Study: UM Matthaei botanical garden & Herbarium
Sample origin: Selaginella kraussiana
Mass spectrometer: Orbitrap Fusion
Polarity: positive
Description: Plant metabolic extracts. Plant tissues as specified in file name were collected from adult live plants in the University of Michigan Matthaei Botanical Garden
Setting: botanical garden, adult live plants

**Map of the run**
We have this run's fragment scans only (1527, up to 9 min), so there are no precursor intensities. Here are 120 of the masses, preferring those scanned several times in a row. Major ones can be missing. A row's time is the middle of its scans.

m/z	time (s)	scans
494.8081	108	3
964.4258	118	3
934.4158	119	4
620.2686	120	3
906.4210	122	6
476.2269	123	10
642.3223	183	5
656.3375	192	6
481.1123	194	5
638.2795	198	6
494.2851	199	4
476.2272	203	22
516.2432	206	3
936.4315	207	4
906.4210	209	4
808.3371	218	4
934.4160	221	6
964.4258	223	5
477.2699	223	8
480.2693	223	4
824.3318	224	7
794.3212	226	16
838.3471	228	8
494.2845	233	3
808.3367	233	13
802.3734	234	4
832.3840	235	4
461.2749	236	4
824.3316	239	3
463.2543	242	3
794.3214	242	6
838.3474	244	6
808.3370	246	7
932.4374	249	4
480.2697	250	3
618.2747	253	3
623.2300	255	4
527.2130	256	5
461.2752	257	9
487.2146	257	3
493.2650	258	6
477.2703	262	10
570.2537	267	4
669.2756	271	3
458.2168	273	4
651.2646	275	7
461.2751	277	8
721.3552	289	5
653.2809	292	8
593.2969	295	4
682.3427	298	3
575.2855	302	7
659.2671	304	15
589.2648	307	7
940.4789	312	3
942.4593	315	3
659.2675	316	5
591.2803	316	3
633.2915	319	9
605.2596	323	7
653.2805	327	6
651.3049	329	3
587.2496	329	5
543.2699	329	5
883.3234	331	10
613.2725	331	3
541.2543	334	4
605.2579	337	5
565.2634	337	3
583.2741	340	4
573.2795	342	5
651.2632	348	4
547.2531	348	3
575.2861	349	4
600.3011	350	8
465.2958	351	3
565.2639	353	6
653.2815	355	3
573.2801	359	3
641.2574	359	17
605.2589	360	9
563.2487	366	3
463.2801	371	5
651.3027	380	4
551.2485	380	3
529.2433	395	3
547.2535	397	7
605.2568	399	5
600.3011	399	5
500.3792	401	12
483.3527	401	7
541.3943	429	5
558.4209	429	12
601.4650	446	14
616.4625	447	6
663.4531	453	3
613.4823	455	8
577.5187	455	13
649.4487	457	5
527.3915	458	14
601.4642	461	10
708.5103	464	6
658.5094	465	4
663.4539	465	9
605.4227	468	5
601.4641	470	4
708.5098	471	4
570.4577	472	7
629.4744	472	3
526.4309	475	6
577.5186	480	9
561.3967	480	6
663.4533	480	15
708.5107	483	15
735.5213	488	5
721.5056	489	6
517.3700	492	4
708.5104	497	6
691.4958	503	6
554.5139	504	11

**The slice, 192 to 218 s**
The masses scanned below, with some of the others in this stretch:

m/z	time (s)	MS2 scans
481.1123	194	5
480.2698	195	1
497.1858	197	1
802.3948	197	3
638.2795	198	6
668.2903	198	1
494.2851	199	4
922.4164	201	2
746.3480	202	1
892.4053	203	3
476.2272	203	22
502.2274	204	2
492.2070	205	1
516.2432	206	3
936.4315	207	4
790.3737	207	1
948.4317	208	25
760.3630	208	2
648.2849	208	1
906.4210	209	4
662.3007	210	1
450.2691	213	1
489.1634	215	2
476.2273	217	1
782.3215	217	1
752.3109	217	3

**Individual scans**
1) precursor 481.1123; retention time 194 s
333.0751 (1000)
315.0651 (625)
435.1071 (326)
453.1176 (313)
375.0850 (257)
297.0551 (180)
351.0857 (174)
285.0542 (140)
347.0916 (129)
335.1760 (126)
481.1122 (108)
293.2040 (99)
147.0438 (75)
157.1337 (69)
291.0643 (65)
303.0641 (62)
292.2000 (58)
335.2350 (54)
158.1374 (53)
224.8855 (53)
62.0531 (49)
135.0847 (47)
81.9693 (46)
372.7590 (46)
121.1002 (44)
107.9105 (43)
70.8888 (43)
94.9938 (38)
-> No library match. Tentative formulas, best first: C25H21O10+ 0.85. If C25H21O10+: fragment formulas: 453.1176 C24H21O9+, 435.1071 C24H19O8+, 375.0850 C22H15O6+, 351.0857 C20H15O6+, 347.0916 C21H15O5+, 333.0751 C20H13O5+, 315.0651 C20H11O4+, 303.0641 C19H11O4+, 291.0643 C18H11O4+, 147.0438 C9H7O2+. Mass differences fit CO to 453.1176, CH2O2 to 435.1071.

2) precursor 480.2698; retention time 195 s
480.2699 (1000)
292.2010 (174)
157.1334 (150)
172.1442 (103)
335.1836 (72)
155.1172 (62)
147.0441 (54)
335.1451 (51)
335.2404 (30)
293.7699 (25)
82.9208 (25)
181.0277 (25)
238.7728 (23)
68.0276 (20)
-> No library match. Tentative formulas, best first: C24H38N3O7+ 0.14. Fragments with one fitting formula: 172.1442 C8H18N3O+.

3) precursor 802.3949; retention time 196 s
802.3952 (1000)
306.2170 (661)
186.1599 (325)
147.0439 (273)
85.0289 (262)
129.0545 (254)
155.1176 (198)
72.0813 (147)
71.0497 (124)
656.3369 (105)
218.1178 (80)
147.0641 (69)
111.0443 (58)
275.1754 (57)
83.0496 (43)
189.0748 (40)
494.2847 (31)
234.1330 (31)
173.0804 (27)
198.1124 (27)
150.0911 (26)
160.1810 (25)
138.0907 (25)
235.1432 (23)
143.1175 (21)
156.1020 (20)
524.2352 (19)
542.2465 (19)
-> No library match. Formula: undetermined. Mass differences fit C6H10O4 to 656.3369. Fragments with one fitting formula: 111.0443 C6H7O2+, 85.0289 C4H5O2+, 83.0496 C5H7O+, 72.0813 C4H10N+, 71.0497 C4H7O+.

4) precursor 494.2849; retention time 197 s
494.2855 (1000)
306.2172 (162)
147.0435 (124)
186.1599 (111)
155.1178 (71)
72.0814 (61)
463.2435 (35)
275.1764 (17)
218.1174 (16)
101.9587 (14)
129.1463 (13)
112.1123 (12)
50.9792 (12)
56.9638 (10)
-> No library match. Tentative formulas, best first: C25H40N3O7+ 0.12. Mass differences fit CH5N to 463.2435. Fragments with one fitting formula: 112.1123 C7H14N+, 72.0814 C4H10N+.

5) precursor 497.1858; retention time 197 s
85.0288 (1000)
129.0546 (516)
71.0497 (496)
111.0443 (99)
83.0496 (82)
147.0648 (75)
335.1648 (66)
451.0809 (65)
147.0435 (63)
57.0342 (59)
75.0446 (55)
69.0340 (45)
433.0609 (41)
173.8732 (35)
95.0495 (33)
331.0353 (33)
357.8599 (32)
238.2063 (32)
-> Ion formula probably C20H33O14+.
Annotated peaks:
57.0342 = C3H5O+
69.0340 = C4H5O+
71.0497 = C4H7O+
75.0446 = C3H7O2+
83.0496 = C5H7O+
85.0288 = C4H5O2+
111.0443 = C6H7O2+
129.0546 = C6H9O3+
147.0435 = C9H7O2+
147.0648 = C6H11O4+

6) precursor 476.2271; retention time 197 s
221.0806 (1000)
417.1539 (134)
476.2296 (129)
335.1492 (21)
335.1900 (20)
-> Ion formula probably C25H34NO8+.
Annotated peaks:
221.0806 = C12H13O4+
417.1539 = C22H25O8+ (C3H9N lost)
476.2296 = C25H34NO8+ precursor

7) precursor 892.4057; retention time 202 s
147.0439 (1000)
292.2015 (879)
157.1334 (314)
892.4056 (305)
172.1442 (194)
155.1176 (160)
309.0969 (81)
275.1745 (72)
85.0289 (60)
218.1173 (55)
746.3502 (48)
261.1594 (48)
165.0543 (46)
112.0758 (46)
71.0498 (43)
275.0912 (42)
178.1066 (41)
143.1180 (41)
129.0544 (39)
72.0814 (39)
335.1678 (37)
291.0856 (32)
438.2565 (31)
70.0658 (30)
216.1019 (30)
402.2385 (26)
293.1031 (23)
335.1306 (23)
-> Ion formula probably C43H62N3O17+.
Annotated peaks:
71.0498 = C4H7O+
85.0289 = C4H5O2+
112.0758 = C6H10NO+
143.1180 = C7H15N2O+
147.0439 = C9H7O2+
155.1176 = C8H15N2O+
157.1334 = C8H17N2O+
165.0543 = C9H9O3+
172.1442 = C8H18N3O+
178.1066 = C7H16NO4+
218.1173 = C13H16NO2+
261.1594 = C15H21N2O2+
275.0912 = C15H15O5+
275.1745 = C16H23N2O2+
292.2015 = C16H26N3O2+
309.0969 = C15H17O7+
746.3502 = C37H52N3O13+
892.4056 = C43H62N3O17+ precursor

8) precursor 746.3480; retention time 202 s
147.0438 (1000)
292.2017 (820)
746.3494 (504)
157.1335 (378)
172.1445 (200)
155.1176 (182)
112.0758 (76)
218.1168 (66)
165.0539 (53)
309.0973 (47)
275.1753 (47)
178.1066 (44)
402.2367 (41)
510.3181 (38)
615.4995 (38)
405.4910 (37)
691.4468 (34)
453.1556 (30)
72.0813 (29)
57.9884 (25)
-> Ion formula probably C37H52N3O13+.
Annotated peaks:
112.0758 = C6H10NO+
147.0438 = C9H7O2+
155.1176 = C8H15N2O+
157.1335 = C8H17N2O+
165.0539 = C9H9O3+
172.1445 = C8H18N3O+
178.1066 = C7H16NO4+
218.1168 = C13H16NO2+
275.1753 = C16H23N2O2+
292.2017 = C16H26N3O2+
309.0973 = C15H17O7+
746.3494 = C37H52N3O13+ precursor

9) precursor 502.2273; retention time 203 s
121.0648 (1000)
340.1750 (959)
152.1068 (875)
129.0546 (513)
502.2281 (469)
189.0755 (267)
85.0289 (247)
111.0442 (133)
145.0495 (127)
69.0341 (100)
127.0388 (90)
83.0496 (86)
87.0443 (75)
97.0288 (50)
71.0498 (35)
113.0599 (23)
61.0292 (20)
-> Ion C23H36NO11+, likely [M+H]+ of C23H35NO11; structure open.
Annotated peaks:
69.0341 = C4H5O+
83.0496 = C5H7O+
85.0289 = C4H5O2+
87.0443 = C4H7O2+
97.0288 = C5H5O2+
111.0442 = C6H7O2+
121.0648 = C8H9O+
127.0388 = C6H7O3+
129.0546 = C6H9O3+
145.0495 = C6H9O4+
152.1068 = C9H14NO+
189.0755 = C8H13O5+
340.1750 = C17H26NO6+
502.2281 = C23H36NO11+ precursor

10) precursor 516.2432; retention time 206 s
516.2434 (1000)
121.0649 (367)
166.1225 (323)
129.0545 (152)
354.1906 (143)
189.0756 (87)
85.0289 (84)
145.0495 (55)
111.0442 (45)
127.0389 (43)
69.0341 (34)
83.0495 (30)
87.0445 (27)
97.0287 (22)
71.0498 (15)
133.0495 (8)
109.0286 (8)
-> The ion is C24H38NO11+.
Annotated peaks:
69.0341 = C4H5O+
71.0498 = C4H7O+
83.0495 = C5H7O+
85.0289 = C4H5O2+
87.0445 = C4H7O2+
97.0287 = C5H5O2+
111.0442 = C6H7O2+
121.0649 = C8H9O+
127.0389 = C6H7O3+
129.0545 = C6H9O3+
145.0495 = C6H9O4+
166.1225 = C10H16NO+
189.0756 = C8H13O5+
354.1906 = C18H28NO6+
516.2434 = C24H38NO11+ precursor

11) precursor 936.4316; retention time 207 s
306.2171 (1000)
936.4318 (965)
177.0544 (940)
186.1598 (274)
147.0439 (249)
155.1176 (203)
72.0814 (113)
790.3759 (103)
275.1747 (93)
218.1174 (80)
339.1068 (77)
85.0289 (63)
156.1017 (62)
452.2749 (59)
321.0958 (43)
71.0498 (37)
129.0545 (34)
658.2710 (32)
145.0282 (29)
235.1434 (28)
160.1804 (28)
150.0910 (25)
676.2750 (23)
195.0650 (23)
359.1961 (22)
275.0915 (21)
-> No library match. Formula: undetermined. Mass differences fit C6H10O4 to 790.3759. Fragments with one fitting formula: 85.0289 C4H5O2+, 72.0814 C4H10N+.

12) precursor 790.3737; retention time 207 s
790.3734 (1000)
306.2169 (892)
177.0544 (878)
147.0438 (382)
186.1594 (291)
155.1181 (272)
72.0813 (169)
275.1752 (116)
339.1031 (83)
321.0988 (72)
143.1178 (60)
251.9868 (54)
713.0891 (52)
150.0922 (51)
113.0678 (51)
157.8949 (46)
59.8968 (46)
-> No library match. Formula: undetermined. Fragments with one fitting formula: 155.1181 C8H15N2O+, 150.0922 C9H12NO+, 72.0813 C4H10N+.

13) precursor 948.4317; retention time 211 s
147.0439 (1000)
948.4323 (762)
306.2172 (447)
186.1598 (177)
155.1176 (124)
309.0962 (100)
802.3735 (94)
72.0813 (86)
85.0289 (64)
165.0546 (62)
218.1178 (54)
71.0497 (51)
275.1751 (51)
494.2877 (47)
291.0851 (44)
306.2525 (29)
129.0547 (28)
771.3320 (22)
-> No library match. Formula: undetermined. Fragments with one fitting formula: 85.0289 C4H5O2+, 72.0813 C4H10N+, 71.0497 C4H7O+.

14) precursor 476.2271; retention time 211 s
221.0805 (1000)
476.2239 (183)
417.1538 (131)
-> Ion formula probably C25H34NO8+.
Annotated peaks:
221.0805 = C12H13O4+
417.1538 = C22H25O8+ (C3H9N lost)
476.2239 = C25H34NO8+ precursor

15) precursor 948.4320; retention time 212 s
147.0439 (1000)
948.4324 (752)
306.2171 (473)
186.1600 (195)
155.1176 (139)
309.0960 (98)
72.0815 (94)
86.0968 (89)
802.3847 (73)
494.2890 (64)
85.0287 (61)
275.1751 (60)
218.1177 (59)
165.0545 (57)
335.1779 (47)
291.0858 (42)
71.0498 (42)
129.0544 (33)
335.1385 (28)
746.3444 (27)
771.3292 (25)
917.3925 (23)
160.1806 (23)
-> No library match. Formula: undetermined. Fragments with one fitting formula: 86.0968 C5H12N+, 85.0287 C4H5O2+, 72.0815 C4H10N+.

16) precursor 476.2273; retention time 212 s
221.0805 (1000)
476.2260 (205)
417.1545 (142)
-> Ion formula probably C25H34NO8+.
Annotated peaks:
221.0805 = C12H13O4+
417.1545 = C22H25O8+ (C3H9N lost)
476.2260 = C25H34NO8+ precursor

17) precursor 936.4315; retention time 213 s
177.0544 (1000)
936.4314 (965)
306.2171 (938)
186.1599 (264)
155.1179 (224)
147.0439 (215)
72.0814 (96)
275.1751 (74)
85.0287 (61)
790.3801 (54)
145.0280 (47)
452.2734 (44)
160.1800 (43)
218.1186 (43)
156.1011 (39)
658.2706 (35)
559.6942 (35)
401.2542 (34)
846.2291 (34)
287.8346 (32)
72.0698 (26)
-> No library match. Formula: undetermined. Fragments with one fitting formula: 85.0287 C4H5O2+, 72.0814 C4H10N+.

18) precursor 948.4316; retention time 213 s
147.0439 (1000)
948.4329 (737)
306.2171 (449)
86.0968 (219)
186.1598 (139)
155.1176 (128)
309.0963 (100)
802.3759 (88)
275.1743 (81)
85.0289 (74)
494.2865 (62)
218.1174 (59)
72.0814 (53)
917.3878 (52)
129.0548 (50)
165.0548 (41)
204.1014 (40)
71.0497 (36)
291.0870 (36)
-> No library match. Formula: undetermined. Fragments with one fitting formula: 86.0968 C5H12N+, 85.0289 C4H5O2+, 72.0814 C4H10N+.

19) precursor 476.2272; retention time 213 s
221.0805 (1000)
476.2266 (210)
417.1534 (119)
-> Ion formula probably C25H34NO8+.
Annotated peaks:
221.0805 = C12H13O4+
417.1534 = C22H25O8+ (C3H9N lost)
476.2266 = C25H34NO8+ precursor

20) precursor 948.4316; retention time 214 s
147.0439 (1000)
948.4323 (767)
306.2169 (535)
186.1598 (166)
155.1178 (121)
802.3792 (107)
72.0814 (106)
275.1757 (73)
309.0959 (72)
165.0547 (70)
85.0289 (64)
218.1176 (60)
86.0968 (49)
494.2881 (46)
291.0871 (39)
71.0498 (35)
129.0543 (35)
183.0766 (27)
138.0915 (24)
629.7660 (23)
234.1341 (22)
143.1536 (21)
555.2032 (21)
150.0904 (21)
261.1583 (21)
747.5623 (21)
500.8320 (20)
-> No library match. Formula: undetermined. Fragments with one fitting formula: 85.0289 C4H5O2+, 72.0814 C4H10N+.

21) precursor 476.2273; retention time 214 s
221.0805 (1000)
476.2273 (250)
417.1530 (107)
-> Ion formula probably C25H34NO8+.
Annotated peaks:
221.0805 = C12H13O4+
417.1530 = C22H25O8+ (C3H9N lost)
476.2273 = C25H34NO8+ precursor

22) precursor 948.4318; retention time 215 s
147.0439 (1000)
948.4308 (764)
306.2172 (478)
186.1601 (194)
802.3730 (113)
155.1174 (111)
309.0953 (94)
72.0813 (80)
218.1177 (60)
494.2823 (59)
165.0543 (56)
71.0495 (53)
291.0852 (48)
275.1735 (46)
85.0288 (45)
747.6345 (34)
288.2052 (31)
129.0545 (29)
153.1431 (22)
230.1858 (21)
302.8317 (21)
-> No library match. Formula: undetermined. Mass differences fit C6H10O4 to 802.3730. Fragments with one fitting formula: 72.0813 C4H10N+, 71.0495 C4H7O+.

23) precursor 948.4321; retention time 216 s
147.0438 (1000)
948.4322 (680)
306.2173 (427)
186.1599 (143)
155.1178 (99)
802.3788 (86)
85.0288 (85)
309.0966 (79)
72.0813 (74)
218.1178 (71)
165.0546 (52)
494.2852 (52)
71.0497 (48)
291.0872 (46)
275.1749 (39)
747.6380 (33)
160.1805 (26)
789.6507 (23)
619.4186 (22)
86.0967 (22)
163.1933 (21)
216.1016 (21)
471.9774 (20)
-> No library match. Formula: undetermined. Fragments with one fitting formula: 85.0288 C4H5O2+, 72.0813 C4H10N+.

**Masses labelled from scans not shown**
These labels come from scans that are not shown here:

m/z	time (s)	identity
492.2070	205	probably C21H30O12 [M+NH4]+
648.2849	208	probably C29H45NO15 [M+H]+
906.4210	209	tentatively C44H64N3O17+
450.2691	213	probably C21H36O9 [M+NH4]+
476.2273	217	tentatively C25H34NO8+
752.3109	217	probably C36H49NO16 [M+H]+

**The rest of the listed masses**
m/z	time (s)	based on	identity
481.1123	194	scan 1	no label
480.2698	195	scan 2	no label
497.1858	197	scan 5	tentatively C20H33O14+
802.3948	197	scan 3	no label
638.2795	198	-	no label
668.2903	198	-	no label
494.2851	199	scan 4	no label
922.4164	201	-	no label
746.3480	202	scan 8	tentatively C37H52N3O13+
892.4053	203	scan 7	tentatively C43H62N3O17+
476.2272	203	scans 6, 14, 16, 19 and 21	tentatively C25H34NO8+
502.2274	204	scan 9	probably C23H35NO11 [M+H]+
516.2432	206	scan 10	C24H38NO11+
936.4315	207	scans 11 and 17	no label
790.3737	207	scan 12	no label
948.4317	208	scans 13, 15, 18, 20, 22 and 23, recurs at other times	no label (perhaps background, or a peak's tail)
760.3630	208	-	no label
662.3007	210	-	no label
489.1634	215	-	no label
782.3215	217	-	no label